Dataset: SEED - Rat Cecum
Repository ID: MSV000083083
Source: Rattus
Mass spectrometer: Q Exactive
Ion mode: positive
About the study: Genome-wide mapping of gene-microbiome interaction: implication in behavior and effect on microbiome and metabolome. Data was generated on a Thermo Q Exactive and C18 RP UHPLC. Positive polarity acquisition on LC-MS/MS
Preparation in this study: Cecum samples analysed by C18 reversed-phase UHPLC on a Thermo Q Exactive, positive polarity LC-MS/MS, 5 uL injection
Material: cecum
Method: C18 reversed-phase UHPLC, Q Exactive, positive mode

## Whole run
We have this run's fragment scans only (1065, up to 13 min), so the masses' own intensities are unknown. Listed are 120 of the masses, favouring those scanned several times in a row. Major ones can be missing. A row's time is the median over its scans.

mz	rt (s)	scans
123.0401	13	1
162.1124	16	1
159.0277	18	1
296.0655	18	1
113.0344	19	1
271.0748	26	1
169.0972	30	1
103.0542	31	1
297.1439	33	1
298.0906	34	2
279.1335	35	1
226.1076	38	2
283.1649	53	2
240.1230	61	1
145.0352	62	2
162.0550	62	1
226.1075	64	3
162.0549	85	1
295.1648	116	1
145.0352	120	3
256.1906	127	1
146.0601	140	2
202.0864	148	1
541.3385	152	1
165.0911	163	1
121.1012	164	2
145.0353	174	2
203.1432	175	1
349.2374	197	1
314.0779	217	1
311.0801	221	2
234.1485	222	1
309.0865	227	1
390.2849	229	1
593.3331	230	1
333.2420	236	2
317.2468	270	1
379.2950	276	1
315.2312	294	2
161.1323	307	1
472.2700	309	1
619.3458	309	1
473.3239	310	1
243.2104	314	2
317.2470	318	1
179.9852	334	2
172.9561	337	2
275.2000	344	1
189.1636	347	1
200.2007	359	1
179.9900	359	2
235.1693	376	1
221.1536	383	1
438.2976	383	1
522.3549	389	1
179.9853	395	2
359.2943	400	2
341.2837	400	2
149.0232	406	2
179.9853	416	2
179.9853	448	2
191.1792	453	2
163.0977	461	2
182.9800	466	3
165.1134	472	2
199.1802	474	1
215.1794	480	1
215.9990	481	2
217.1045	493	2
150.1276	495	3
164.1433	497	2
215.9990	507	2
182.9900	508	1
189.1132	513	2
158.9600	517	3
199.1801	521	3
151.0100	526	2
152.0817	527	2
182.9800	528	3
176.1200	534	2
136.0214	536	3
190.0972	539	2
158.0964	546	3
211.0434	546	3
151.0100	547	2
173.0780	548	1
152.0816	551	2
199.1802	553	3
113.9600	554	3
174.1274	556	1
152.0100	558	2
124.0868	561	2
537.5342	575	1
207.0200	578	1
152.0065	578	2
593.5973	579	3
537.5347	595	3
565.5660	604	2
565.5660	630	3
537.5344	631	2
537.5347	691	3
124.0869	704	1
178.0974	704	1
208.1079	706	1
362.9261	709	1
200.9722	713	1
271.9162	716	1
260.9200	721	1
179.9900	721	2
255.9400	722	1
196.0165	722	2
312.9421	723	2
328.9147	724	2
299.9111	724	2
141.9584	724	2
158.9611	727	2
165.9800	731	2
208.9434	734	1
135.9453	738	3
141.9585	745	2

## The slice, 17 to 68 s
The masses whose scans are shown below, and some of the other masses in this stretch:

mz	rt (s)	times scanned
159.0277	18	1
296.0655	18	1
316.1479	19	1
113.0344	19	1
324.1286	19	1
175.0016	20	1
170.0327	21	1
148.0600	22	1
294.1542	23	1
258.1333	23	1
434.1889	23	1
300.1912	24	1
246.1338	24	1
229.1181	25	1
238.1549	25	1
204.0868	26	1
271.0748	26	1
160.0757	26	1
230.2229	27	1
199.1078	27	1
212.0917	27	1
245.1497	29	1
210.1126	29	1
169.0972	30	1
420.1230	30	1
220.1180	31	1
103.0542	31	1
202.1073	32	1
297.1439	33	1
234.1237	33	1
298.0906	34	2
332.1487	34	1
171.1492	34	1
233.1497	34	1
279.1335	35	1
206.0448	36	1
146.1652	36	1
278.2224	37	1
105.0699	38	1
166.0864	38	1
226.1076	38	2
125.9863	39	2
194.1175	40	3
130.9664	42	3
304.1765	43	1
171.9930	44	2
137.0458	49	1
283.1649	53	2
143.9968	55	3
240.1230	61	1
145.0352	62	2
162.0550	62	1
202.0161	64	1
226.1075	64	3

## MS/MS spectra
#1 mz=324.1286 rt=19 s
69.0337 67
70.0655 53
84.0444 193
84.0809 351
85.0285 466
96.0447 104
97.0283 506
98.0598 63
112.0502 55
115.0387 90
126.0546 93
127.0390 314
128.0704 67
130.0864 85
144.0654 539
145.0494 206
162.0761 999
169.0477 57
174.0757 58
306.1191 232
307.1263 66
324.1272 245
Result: The ion is C12H22NO9+. Estimated probability 1.00.
Assigned peaks:
- 69.0337: C4H5O+
- 70.0655: C4H8N+
- 84.0444: C4H6NO+
- 84.0809: C5H10N+
- 85.0285: C4H5O2+
- 96.0447: C5H6NO+
- 97.0283: C5H5O2+
- 98.0598: C5H8NO+
- 115.0387: C5H7O3+
- 126.0546: C6H8NO2+
- 127.0390: C6H7O3+
- 128.0704: C6H10NO2+
- 130.0864: C6H12NO2+
- 144.0654: C6H10NO3+
- 145.0494: C6H9O4+
- 162.0761: C6H12NO4+
- 174.0757: C7H12NO4+
- 306.1191: C12H20NO8+ (H2O lost)
- 324.1272: C12H22NO9+ (precursor)

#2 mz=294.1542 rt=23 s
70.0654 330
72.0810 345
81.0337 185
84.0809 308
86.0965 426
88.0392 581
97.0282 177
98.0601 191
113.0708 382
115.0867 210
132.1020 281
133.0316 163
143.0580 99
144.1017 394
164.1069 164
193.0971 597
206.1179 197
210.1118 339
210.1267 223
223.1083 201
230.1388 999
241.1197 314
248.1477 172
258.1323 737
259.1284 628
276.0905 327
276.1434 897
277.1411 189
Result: The ion is C12H24NO7+. Estimated probability 0.99. Class: Carboxylic acids and derivatives.
Assigned peaks:
- 70.0654: C4H8N+
- 72.0810: C4H10N+
- 81.0337: C5H5O+
- 84.0809: C5H10N+
- 86.0965: C5H12N+
- 88.0392: C3H6NO2+
- 97.0282: C5H5O2+
- 98.0601: C5H8NO+
- 132.1020: C6H14NO2+
- 144.1017: C7H14NO2+
- 164.1069: C10H14NO+
- 210.1118: C11H16NO3+
- 230.1388: C11H20NO4+ (CH2O2 + H2O lost)
- 258.1323: C12H20NO5+ (2 H2O lost)
- 276.1434: C12H22NO6+ (H2O lost)

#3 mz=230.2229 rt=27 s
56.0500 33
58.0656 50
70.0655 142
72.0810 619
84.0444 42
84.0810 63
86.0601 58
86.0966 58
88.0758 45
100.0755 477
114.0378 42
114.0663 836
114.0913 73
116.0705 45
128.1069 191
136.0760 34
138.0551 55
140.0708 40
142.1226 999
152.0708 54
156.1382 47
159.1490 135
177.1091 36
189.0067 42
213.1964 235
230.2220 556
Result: C12H28N3O+; most likely C12H27N3O as [M+H]+. No structure assigned. Estimated probability 0.93. Class: Carboximidic acids and derivatives.
Assigned peaks:
- 58.0656: C3H8N+
- 70.0655: C4H8N+
- 72.0810: C4H10N+
- 84.0444: C4H6NO+
- 84.0810: C5H10N+
- 86.0601: C4H8NO+
- 86.0966: C5H12N+
- 88.0758: C4H10NO+
- 100.0755: C5H10NO+
- 114.0913: C6H12NO+
- 128.1069: C7H14NO+
- 142.1226: C8H16NO+ (C4H12N2 lost)
- 156.1382: C9H18NO+ (C3H10N2 lost)
- 159.1490: C8H19N2O+ (C4H9N lost)
- 213.1964: C12H25N2O+ (NH3 lost)
- 230.2220: C12H28N3O+ (precursor)
Ranked candidates for C12H27N3O [M+H]+:
- 0.11 CCCCC(=O)NCCCNCCCCN (in silico)
- 0.05 CC(C)CC(=O)NCCCNCCCCN (in silico)
- 0.84 something else

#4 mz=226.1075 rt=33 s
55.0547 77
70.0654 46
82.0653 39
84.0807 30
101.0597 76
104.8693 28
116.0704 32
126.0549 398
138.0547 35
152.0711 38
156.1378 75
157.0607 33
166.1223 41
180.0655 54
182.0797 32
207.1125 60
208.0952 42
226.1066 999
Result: C11H16NO4+; most likely C11H15NO4 as [M+H]+. No structure assigned. This scan alone may not settle the call. Estimated probability 0.88.
Assigned peaks:
- 55.0547: C4H7+
- 70.0654: C4H8N+
- 82.0653: C5H8N+
- 84.0807: C5H10N+
- 101.0597: C5H9O2+
- 116.0704: C5H10NO2+
- 126.0549: C6H8NO2+
- 138.0547: C7H8NO2+ (C4H8O2 lost)
- 152.0711: C8H10NO2+ (C3H6O2 lost)
- 180.0655: C9H10NO3+ (C2H6O lost)
- 226.1066: C11H16NO4+ (precursor)
Ranked candidates for C11H15NO4 [M+H]+:
- 0.04 5-(3-hydroxy-2-methyl-4-oxo-1-pyridinyl)pentanoic acid, Cc1c(O)c(=O)ccn1CCCCC(=O)O
- 0.04 Cc1cc(O)cc(=O)n1CCCCC(=O)O (in silico)
- 0.03 4-(3,4-dimethyl-2,5-dioxopyrrol-1-yl)pentanoic acid, CC1=C(C)C(=O)N(C(C)CCC(=O)O)C1=O
- 0.89 something else

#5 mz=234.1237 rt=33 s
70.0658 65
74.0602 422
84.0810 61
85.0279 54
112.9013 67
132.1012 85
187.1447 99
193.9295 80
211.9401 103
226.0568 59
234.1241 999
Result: C12H16N3O2+; most likely C12H15N3O2 as [M+H]+. No structure assigned. This scan alone may not settle the call. Estimated probability 0.75.
Assigned peaks:
- 70.0658: C4H8N+
- 74.0602: C3H8NO+
- 84.0810: C5H10N+
- 85.0279: C4H5O2+
- 234.1241: C12H16N3O2+ (precursor)

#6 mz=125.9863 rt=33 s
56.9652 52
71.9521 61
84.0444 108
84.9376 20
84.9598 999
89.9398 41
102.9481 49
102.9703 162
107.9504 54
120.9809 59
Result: Likely calcium adduct ion: CaC3H4NO2+. Estimated probability 0.65.

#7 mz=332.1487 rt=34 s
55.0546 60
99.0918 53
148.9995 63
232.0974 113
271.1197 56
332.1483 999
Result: Tentative composition C18H22NO5+. This scan alone may not settle the call. Estimated probability 0.80.
Assigned peaks:
- 55.0546: C4H7+
- 232.0974: C13H14NO3+
- 271.1197: C16H17NO3+•
- 332.1483: C18H22NO5+ (precursor)
Ranked candidates for C18H21NO5 [M+H]+:
- 0.24 Undulatine, COc1c2c(cc3c1OCO3)C13CCN(C2)C1CC(OC)C1OC13
- 0.76 something else

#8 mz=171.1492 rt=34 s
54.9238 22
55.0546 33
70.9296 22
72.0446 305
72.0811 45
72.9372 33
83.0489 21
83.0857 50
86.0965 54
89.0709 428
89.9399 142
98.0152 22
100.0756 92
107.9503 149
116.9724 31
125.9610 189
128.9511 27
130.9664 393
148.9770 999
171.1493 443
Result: Tentative composition C9H19N2O+. Much of the strong signal is not assigned to this ion.

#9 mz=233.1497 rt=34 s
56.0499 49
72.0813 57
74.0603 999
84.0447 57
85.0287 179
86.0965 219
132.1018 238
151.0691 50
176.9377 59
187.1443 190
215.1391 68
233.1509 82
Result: C10H21N2O4+; most likely C10H20N2O4 as [M+H]+. No structure assigned. Estimated probability 0.97. Class: Carboxylic acids and derivatives.
Assigned peaks:
- 56.0499: C3H6N+
- 72.0813: C4H10N+
- 74.0603: C3H8NO+
- 84.0447: C4H6NO+
- 85.0287: C4H5O2+
- 86.0965: C5H12N+
- 132.1018: C6H14NO2+
- 187.1443: C9H19N2O2+ (CH2O2 lost)
- 215.1391: C10H19N2O3+ (H2O lost)
- 233.1509: C10H21N2O4+ (precursor)

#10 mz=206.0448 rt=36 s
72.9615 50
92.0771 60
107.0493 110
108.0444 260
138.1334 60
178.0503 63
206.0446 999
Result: Tentative composition C10H8NO4+. Estimated probability 0.51.
Assigned peaks:
- 107.0493: C7H7O+ (C3HNO3 lost)
- 108.0444: C6H6NO+ (C4H2O3 lost)
- 178.0503: C9H8NO3+ (CO lost)
- 206.0446: C10H8NO4+ (precursor)

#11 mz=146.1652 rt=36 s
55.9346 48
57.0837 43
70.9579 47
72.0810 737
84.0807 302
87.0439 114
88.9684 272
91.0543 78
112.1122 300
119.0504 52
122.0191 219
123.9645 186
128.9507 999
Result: The ion is C7H20N3+. Much of the strong signal is not assigned to this ion.

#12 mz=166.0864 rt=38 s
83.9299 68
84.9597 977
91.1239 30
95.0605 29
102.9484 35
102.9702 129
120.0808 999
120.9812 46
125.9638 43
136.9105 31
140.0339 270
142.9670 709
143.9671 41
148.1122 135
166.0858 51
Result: Likely Phenylalanine, NC(Cc1ccccc1)C(=O)O (C9H11NO2, [M+H]+). Much of the strong signal is not assigned to this ion.

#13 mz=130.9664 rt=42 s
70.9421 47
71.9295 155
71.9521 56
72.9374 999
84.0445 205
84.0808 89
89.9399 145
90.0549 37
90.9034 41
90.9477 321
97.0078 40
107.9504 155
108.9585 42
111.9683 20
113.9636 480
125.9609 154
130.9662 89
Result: Reads as inorganic or metal-containing ion. Estimated probability 0.80.

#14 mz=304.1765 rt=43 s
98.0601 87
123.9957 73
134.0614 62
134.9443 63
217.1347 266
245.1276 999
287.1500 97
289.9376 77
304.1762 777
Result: C15H22N5O2+; most likely C15H21N5O2 as [M+H]+. No structure assigned. Estimated probability 0.93.
Assigned peaks:
- 98.0601: C5H8NO+
- 245.1276: C14H17N2O2+ (CH5N3 lost)
- 287.1500: C15H19N4O2+ (NH3 lost)
- 304.1762: C15H22N5O2+ (precursor)
Ranked candidates for C15H21N5O2 [M+H]+:
- 0.35 N=C(N)NCCCC1NC(=O)C(Cc2ccccc2)NC1=O
- 0.65 something else

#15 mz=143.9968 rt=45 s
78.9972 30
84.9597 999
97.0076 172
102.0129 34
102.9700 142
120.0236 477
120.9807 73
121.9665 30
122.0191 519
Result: Reads as inorganic or metal-containing ion. This scan alone may not settle the call. Estimated probability 0.78.

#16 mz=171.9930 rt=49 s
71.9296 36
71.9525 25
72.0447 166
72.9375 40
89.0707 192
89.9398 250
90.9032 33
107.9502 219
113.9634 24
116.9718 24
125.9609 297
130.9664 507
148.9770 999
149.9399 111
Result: Reads as inorganic or metal-containing ion. Estimated probability 0.80.

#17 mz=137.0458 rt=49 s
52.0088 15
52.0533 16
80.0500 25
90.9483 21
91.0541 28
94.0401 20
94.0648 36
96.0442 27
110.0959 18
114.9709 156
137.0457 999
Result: Tentative composition C5H5N4O+.

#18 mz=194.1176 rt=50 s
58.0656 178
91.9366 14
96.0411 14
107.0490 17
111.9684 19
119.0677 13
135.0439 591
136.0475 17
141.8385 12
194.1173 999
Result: [M]+ of C11H16NO2; best candidate, uncertain: (4-carboxyphenyl)methyl-trimethylazanium, C[N+](C)(C)Cc1ccc(C(=O)O)cc1. Estimated probability 0.58.
Assigned peaks:
- 58.0656: C3H8N+
- 135.0439: C8H7O2+ (C3H9N lost)
- 194.1173: C11H16NO2+ (precursor)
Ranked candidates for C11H16NO2 [M]+:
- 0.58 (4-carboxyphenyl)methyl-trimethylazanium, C[N+](C)(C)Cc1ccc(C(=O)O)cc1
- 0.06 (3-carboxyphenyl)methyl-trimethylazanium, C[N+](C)(C)Cc1cccc(C(=O)O)c1
- 0.36 something else

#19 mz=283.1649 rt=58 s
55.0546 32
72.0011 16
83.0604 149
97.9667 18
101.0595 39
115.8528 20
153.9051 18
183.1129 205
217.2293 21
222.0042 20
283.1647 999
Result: Tentative composition C14H23N2O4+. Estimated probability 0.62.
Assigned peaks:
- 55.0546: C4H7+
- 83.0604: C4H7N2+
- 101.0595: C5H9O2+
- 183.1129: C9H15N2O2+
- 283.1647: C14H23N2O4+ (precursor)
Ranked candidates for C14H23N2O4 [M]+:
- 0.16 Cc1n(CCCCC(=O)O)cc[n+]1CCCCC(=O)O (in silico)
- 0.84 something else

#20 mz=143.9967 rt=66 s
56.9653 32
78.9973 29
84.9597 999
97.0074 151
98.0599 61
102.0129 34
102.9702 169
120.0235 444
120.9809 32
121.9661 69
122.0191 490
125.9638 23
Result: Reads as inorganic or metal-containing ion. This scan alone may not settle the call. Estimated probability 0.78.

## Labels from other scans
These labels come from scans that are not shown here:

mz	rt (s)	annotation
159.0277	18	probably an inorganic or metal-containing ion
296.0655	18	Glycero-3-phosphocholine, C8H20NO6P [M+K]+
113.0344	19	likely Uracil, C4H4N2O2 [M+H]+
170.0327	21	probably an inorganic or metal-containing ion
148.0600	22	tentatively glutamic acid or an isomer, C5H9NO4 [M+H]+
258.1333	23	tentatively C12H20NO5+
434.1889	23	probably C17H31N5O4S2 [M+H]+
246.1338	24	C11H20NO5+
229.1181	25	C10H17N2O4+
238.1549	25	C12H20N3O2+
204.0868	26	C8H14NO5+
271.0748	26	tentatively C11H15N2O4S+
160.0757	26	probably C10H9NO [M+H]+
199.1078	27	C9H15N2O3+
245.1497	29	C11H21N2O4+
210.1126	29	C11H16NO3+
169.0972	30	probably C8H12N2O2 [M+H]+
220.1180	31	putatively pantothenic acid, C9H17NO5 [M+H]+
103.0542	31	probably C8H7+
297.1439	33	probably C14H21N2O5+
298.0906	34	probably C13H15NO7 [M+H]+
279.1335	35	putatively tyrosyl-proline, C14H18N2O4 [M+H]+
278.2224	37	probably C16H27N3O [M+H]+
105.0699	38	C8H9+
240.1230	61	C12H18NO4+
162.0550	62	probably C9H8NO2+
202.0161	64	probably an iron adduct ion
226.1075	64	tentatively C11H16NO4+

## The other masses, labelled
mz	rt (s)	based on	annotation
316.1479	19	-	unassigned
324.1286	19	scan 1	C12H22NO9+
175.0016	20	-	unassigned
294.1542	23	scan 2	C12H24NO7+
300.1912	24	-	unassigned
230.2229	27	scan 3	probably C12H27N3O [M+H]+
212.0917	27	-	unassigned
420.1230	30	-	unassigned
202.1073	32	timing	probably [M+H-H2O]+ of the molecule that gives 220.1180 (putatively pantothenic acid)
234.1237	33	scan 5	probably C12H15N3O2 [M+H]+
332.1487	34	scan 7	tentatively C18H22NO5+
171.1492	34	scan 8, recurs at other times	tentatively C9H19N2O+ (the spectrum may be mixed) (perhaps background, or a peak's tail)
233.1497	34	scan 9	probably C10H20N2O4 [M+H]+
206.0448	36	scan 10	tentatively C10H8NO4+
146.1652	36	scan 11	probably C7H20N3+ (the spectrum may be mixed)
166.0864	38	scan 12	likely Phenylalanine, C9H11NO2 [M+H]+ (the spectrum may be mixed)
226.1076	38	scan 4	probably C11H15NO4 [M+H]+
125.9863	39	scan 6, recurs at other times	probably a calcium adduct ion (perhaps background, or a peak's tail)
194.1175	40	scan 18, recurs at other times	tentatively (4-carboxyphenyl)methyl-trimethylazanium, C11H16NO2 [M]+, usually a lab contaminant (perhaps background, or a peak's tail)
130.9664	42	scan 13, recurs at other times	probably an inorganic or metal-containing ion (perhaps background, or a peak's tail)
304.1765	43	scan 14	probably C15H21N5O2 [M+H]+
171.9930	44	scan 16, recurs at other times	probably an inorganic or metal-containing ion (perhaps background, or a peak's tail)
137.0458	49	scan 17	tentatively C5H5N4O+
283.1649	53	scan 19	tentatively C14H23N2O4+
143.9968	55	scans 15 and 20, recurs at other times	probably an inorganic or metal-containing ion (perhaps background, or a peak's tail)
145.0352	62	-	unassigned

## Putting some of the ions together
- At 31 s, 2 masses probably come from one molecule, putatively pantothenic acid (C9H17NO5): 220.1180 [M+H]+ and 202.1073 [M+H-H2O]+.